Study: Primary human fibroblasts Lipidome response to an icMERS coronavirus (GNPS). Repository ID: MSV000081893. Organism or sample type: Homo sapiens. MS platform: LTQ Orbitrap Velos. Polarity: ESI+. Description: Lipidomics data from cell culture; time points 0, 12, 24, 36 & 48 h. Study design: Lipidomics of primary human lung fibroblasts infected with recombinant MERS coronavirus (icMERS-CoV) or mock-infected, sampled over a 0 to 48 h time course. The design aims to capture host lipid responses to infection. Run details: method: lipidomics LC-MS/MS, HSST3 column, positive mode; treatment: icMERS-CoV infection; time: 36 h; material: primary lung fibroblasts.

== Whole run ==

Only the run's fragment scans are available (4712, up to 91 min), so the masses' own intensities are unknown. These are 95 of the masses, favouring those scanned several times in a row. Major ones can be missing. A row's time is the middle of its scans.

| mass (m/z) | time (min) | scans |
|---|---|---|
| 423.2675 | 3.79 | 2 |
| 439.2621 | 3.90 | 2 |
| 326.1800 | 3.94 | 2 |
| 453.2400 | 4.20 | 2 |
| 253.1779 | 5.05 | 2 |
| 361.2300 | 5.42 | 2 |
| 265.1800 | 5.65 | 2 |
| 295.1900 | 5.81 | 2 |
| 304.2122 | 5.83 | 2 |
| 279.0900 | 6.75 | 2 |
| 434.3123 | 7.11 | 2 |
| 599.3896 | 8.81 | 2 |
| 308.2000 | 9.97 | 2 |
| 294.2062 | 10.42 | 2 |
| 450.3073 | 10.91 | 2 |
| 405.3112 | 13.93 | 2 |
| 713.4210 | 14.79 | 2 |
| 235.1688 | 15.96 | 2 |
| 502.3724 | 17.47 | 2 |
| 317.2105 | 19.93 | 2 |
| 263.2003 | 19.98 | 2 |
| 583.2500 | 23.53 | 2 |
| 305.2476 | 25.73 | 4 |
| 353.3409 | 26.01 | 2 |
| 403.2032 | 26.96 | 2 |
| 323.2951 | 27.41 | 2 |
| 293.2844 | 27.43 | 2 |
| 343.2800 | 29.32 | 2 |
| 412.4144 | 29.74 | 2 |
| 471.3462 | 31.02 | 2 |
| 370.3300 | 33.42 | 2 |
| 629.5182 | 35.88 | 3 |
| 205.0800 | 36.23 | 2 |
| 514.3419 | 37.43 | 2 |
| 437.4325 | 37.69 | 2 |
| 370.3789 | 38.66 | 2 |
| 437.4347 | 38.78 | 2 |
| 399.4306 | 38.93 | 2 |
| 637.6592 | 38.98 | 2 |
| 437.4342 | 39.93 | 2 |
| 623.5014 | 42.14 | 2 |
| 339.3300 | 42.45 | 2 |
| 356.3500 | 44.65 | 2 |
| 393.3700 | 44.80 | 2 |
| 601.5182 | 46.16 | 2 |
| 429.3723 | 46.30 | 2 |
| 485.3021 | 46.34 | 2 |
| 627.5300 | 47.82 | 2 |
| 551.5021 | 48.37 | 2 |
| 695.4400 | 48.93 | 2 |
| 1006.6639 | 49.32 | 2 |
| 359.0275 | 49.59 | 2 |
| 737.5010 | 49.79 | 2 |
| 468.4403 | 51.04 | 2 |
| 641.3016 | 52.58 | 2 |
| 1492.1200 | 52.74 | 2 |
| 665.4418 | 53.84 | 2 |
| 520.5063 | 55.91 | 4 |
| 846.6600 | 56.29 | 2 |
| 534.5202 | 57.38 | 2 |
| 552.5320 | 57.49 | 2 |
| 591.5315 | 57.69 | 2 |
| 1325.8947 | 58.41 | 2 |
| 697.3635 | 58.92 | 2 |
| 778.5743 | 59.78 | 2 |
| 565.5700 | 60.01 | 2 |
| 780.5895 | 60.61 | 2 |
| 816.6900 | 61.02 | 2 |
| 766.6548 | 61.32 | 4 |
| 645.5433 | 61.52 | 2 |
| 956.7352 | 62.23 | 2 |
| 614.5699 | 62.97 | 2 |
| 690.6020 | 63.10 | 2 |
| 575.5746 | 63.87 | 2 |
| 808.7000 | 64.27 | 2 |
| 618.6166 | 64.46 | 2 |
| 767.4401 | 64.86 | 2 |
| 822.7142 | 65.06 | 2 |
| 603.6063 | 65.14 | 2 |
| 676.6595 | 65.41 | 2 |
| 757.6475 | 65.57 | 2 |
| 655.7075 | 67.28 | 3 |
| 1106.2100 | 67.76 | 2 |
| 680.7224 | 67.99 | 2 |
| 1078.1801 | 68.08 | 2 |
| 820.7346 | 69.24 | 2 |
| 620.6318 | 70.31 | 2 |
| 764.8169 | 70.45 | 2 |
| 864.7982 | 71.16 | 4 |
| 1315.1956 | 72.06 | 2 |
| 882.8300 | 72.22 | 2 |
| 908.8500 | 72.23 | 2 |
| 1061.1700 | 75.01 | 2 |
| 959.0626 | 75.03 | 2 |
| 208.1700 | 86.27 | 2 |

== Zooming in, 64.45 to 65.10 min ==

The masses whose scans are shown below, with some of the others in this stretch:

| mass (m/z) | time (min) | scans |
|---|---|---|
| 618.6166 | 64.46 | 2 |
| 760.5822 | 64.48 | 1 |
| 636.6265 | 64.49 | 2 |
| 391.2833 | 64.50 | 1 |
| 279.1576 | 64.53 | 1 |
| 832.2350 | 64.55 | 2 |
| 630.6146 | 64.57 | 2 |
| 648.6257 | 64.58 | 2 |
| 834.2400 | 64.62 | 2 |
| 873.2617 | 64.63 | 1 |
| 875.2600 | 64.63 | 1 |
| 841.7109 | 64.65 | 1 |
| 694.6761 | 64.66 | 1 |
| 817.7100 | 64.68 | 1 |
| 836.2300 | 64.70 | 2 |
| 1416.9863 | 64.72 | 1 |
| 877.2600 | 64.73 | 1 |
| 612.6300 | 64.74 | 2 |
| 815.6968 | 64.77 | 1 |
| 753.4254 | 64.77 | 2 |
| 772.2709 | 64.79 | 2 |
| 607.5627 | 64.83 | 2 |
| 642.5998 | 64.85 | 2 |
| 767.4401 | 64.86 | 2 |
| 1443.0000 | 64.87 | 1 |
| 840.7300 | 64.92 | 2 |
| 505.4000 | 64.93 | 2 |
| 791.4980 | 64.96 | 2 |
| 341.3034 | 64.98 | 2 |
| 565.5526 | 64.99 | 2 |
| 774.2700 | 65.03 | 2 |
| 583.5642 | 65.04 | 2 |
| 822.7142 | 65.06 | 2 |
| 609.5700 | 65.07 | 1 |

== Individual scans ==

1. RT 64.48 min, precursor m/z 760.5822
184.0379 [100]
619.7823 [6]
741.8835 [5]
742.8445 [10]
Ion C42H83NO8P+, likely [M+H]+ of C42H82NO8P; structure open. Confidence 0.90. Likely class: Glycerophospholipids. A better scan would help confirm this.

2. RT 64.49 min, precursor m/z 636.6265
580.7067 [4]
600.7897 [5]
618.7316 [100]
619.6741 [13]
Composition C41H82NO3+; not identified further. A better scan would help confirm this. Much of the strong signal is not assigned to this ion.

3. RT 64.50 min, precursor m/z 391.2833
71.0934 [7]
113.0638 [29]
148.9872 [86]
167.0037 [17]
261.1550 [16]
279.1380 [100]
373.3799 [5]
Reads as siloxane background ion. A better scan would help confirm this. Confidence 0.93.

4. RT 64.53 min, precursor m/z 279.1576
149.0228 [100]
Ion C16H23O4+, likely [M+H]+ of C16H22O4; structure open. Confidence 0.79.
Fragment ions: m/z 149.0228 C8H5O3+
Candidates for C16H22O4 [M+H]+, with the chance of each: Diisobutyl phthalate, CC(C)COC(=O)c1ccccc1C(=O)OCC(C)C 0.27 | Dibutyl phthalate, CCCCOC(=O)c1ccccc1C(=O)OCCCC 0.05 | Octyl hydrogen phthalate, CCCCCCCCOC(=O)c1ccccc1C(=O)O 0.04 | something else 0.64

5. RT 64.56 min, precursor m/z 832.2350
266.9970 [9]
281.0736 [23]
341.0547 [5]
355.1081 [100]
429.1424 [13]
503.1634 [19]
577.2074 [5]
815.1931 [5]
Reads as siloxane background ion. A better scan would help confirm this. Confidence 0.93.

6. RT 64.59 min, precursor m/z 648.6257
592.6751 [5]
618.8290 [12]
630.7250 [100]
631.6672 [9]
Ion formula probably C42H82NO3+. Another ion of the same compound would help confirm this. Much of the strong signal is not assigned to this ion.

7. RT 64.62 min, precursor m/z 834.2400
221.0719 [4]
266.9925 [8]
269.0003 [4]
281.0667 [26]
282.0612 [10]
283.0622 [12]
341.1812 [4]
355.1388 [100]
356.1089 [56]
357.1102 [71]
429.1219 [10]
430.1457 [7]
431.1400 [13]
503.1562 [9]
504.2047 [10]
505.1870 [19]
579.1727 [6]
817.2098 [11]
Ion formula probably C38H44NO20+. A better scan would help confirm this. Confidence 0.63.
Fragment ions: m/z 281.0667 C13H13O7+ | m/z 282.0612 C12H12NO7+ | m/z 341.1812 C14H29O9+ | m/z 355.1388 C17H23O8+ | m/z 357.1102 C23H17O4+ | m/z 429.1219 C15H25O14+ | m/z 817.2098 C38H41O20+

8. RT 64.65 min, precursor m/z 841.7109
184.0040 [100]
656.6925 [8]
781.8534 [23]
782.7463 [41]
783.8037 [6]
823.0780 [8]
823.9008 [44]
Ion formula probably C49H98N2O6P+. A better scan would help confirm this.

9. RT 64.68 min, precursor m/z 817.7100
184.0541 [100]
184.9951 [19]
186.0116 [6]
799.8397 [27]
Ion formula probably C47H98N2O6P+. A better scan would help confirm this. Much of the strong signal is not assigned to this ion.

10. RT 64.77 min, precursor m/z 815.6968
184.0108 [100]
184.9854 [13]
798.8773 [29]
Ion formula probably C47H96N2O6P+.

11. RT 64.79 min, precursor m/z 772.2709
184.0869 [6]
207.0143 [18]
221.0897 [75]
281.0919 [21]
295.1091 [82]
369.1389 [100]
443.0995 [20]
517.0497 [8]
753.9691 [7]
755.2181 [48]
Reads as siloxane background ion. A better scan would help confirm this. Confidence 0.93.

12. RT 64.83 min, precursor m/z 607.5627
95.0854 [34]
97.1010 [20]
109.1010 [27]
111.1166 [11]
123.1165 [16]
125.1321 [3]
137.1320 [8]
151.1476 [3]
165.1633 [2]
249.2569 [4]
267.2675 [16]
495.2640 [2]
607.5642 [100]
Composition C39H75O4+; not identified further. Confidence 1.00.
Fragment ions: m/z 95.0854 C7H11+ | m/z 97.1010 C7H13+ | m/z 109.1010 C8H13+ | m/z 111.1166 C8H15+ | m/z 123.1165 C9H15+ | m/z 125.1321 C9H17+ | m/z 137.1320 C10H17+ | m/z 151.1476 C11H19+ | m/z 165.1633 C12H21+ | m/z 249.2569 C18H33+ | m/z 267.2675 C18H35O+ | m/z 607.5642 C39H75O4+ (precursor)

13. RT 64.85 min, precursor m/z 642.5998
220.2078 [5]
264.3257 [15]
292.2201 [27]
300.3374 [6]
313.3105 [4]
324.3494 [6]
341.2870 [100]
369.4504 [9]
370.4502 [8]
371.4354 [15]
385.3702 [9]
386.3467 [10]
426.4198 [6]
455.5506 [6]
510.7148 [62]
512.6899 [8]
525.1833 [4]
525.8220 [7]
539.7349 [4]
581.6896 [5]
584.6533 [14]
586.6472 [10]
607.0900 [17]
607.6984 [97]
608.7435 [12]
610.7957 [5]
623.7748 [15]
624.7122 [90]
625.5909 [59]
Ion formula probably C39H80NO5+. A better scan would help confirm this.

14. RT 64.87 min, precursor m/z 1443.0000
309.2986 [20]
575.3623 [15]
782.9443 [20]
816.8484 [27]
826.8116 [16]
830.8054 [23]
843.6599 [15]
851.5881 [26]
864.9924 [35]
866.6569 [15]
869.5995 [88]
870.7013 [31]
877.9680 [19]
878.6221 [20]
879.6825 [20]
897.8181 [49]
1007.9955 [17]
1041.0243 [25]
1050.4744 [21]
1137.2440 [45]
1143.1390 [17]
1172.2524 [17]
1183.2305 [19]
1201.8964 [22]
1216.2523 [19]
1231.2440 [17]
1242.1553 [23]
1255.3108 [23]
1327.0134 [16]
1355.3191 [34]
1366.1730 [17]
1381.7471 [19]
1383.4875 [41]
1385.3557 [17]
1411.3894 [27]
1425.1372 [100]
Ion formula probably C79H146NO17P2+. A better scan would help confirm this. Much of the strong signal is not assigned to this ion.

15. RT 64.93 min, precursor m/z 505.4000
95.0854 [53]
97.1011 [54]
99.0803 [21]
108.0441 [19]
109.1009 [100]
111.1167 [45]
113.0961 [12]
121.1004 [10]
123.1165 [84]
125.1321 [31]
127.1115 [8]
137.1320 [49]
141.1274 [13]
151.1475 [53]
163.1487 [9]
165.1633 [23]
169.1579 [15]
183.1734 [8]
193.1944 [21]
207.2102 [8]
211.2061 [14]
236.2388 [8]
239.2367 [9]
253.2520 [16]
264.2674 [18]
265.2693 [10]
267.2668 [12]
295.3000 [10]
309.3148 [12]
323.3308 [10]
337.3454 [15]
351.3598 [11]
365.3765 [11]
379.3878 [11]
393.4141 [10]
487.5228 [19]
By mass alone: 165.1633 C12H21+, 163.1487 C12H19+, 151.1475 C11H19+, 137.1320 C10H17+, 125.1321 C9H17+, 123.1165 C9H15+, 111.1167 C8H15+, 109.1009 C8H13+, 97.1011 C7H13+, 95.0854 C7H11+. Ranked ion formulas (unconfirmed): C30H53N2O4+ 0.20; C35H53O2+ 0.10. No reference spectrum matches.

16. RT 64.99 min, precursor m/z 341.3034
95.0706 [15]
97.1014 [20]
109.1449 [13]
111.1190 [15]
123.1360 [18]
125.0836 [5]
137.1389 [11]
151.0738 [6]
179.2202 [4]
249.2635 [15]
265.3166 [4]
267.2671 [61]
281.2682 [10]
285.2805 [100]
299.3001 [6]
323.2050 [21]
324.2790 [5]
Ion formula probably C21H41O3+. Confidence 0.80.
Fragment ions: m/z 97.1014 C7H13+ | m/z 267.2671 C18H35O+ | m/z 285.2805 C18H37O2+

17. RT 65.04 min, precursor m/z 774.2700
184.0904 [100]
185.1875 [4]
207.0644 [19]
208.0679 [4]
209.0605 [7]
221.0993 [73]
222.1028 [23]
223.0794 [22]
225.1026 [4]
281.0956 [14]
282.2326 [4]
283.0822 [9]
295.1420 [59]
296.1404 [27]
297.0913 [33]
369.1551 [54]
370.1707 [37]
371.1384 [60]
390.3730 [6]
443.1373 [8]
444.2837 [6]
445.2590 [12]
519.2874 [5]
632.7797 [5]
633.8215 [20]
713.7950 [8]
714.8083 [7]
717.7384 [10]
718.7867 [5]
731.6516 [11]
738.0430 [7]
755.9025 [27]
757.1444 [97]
Reads as siloxane background ion. A better scan would help confirm this. Confidence 0.93.

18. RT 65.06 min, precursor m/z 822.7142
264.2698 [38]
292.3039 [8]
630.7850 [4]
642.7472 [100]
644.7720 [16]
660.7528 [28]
Ion formula probably C50H96NO7+. Much of the strong signal is not assigned to this ion.

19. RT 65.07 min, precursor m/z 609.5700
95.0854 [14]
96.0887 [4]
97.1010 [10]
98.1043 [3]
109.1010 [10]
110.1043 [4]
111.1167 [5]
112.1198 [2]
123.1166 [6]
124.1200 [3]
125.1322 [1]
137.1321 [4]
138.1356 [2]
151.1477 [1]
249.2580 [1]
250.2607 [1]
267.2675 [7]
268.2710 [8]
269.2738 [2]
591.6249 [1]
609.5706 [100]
By mass alone: 151.1477 C11H19+, 137.1321 C10H17+, 125.1322 C9H17+, 123.1166 C9H15+, 111.1167 C8H15+, 109.1010 C8H13+, 97.1010 C7H13+, 95.0854 C7H11+. No formula scored well. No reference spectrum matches.

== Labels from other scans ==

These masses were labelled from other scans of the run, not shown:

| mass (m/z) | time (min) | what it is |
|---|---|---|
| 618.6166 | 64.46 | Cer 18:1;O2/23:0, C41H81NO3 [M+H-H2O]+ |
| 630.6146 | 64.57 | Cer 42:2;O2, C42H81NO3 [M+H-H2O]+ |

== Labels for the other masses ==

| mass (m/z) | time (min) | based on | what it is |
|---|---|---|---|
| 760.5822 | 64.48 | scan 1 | probably C42H82NO8P [M+H]+ |
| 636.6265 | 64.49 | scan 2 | probably C41H82NO3+ (the spectrum may be mixed) |
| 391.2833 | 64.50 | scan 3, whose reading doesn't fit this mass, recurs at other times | unknown (perhaps background, or a peak's tail) |
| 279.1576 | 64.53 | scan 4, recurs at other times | probably C16H22O4 [M+H]+ (perhaps background, or a peak's tail) |
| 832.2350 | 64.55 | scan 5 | probably a siloxane background ion |
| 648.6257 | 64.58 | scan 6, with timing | probably [M+H]+ of the molecule that gives 630.6146 (Cer 42:2;O2) |
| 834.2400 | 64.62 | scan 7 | tentatively C38H44NO20+ |
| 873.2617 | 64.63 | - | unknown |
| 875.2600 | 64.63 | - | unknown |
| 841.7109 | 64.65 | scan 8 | tentatively C49H98N2O6P+ |
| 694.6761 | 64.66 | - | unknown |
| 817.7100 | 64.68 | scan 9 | tentatively C47H98N2O6P+ (the spectrum may be mixed) |
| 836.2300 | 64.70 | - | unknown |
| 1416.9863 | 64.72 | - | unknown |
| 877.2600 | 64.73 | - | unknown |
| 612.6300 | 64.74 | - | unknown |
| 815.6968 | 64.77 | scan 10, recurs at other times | tentatively C47H96N2O6P+ (perhaps background, or a peak's tail) |
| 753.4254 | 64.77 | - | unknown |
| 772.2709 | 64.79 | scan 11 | probably a siloxane background ion |
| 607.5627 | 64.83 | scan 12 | C39H75O4+ |
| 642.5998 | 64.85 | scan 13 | tentatively C39H80NO5+ |
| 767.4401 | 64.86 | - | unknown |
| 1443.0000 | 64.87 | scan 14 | tentatively C79H146NO17P2+ (the spectrum may be mixed) |
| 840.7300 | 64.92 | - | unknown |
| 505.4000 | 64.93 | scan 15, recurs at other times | unknown (perhaps background, or a peak's tail) |
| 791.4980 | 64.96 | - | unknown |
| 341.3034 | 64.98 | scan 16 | tentatively C21H41O3+ |
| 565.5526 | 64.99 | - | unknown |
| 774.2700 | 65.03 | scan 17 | probably a siloxane background ion |
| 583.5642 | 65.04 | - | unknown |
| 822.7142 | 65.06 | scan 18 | tentatively C50H96NO7+ (the spectrum may be mixed) |
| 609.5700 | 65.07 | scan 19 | unknown |

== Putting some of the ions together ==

- At 64.57 min, 2 masses probably come from one molecule, Cer 42:2;O2 (C42H81NO3): 630.6146 [M+H-H2O]+ and 648.6257 [M+H]+.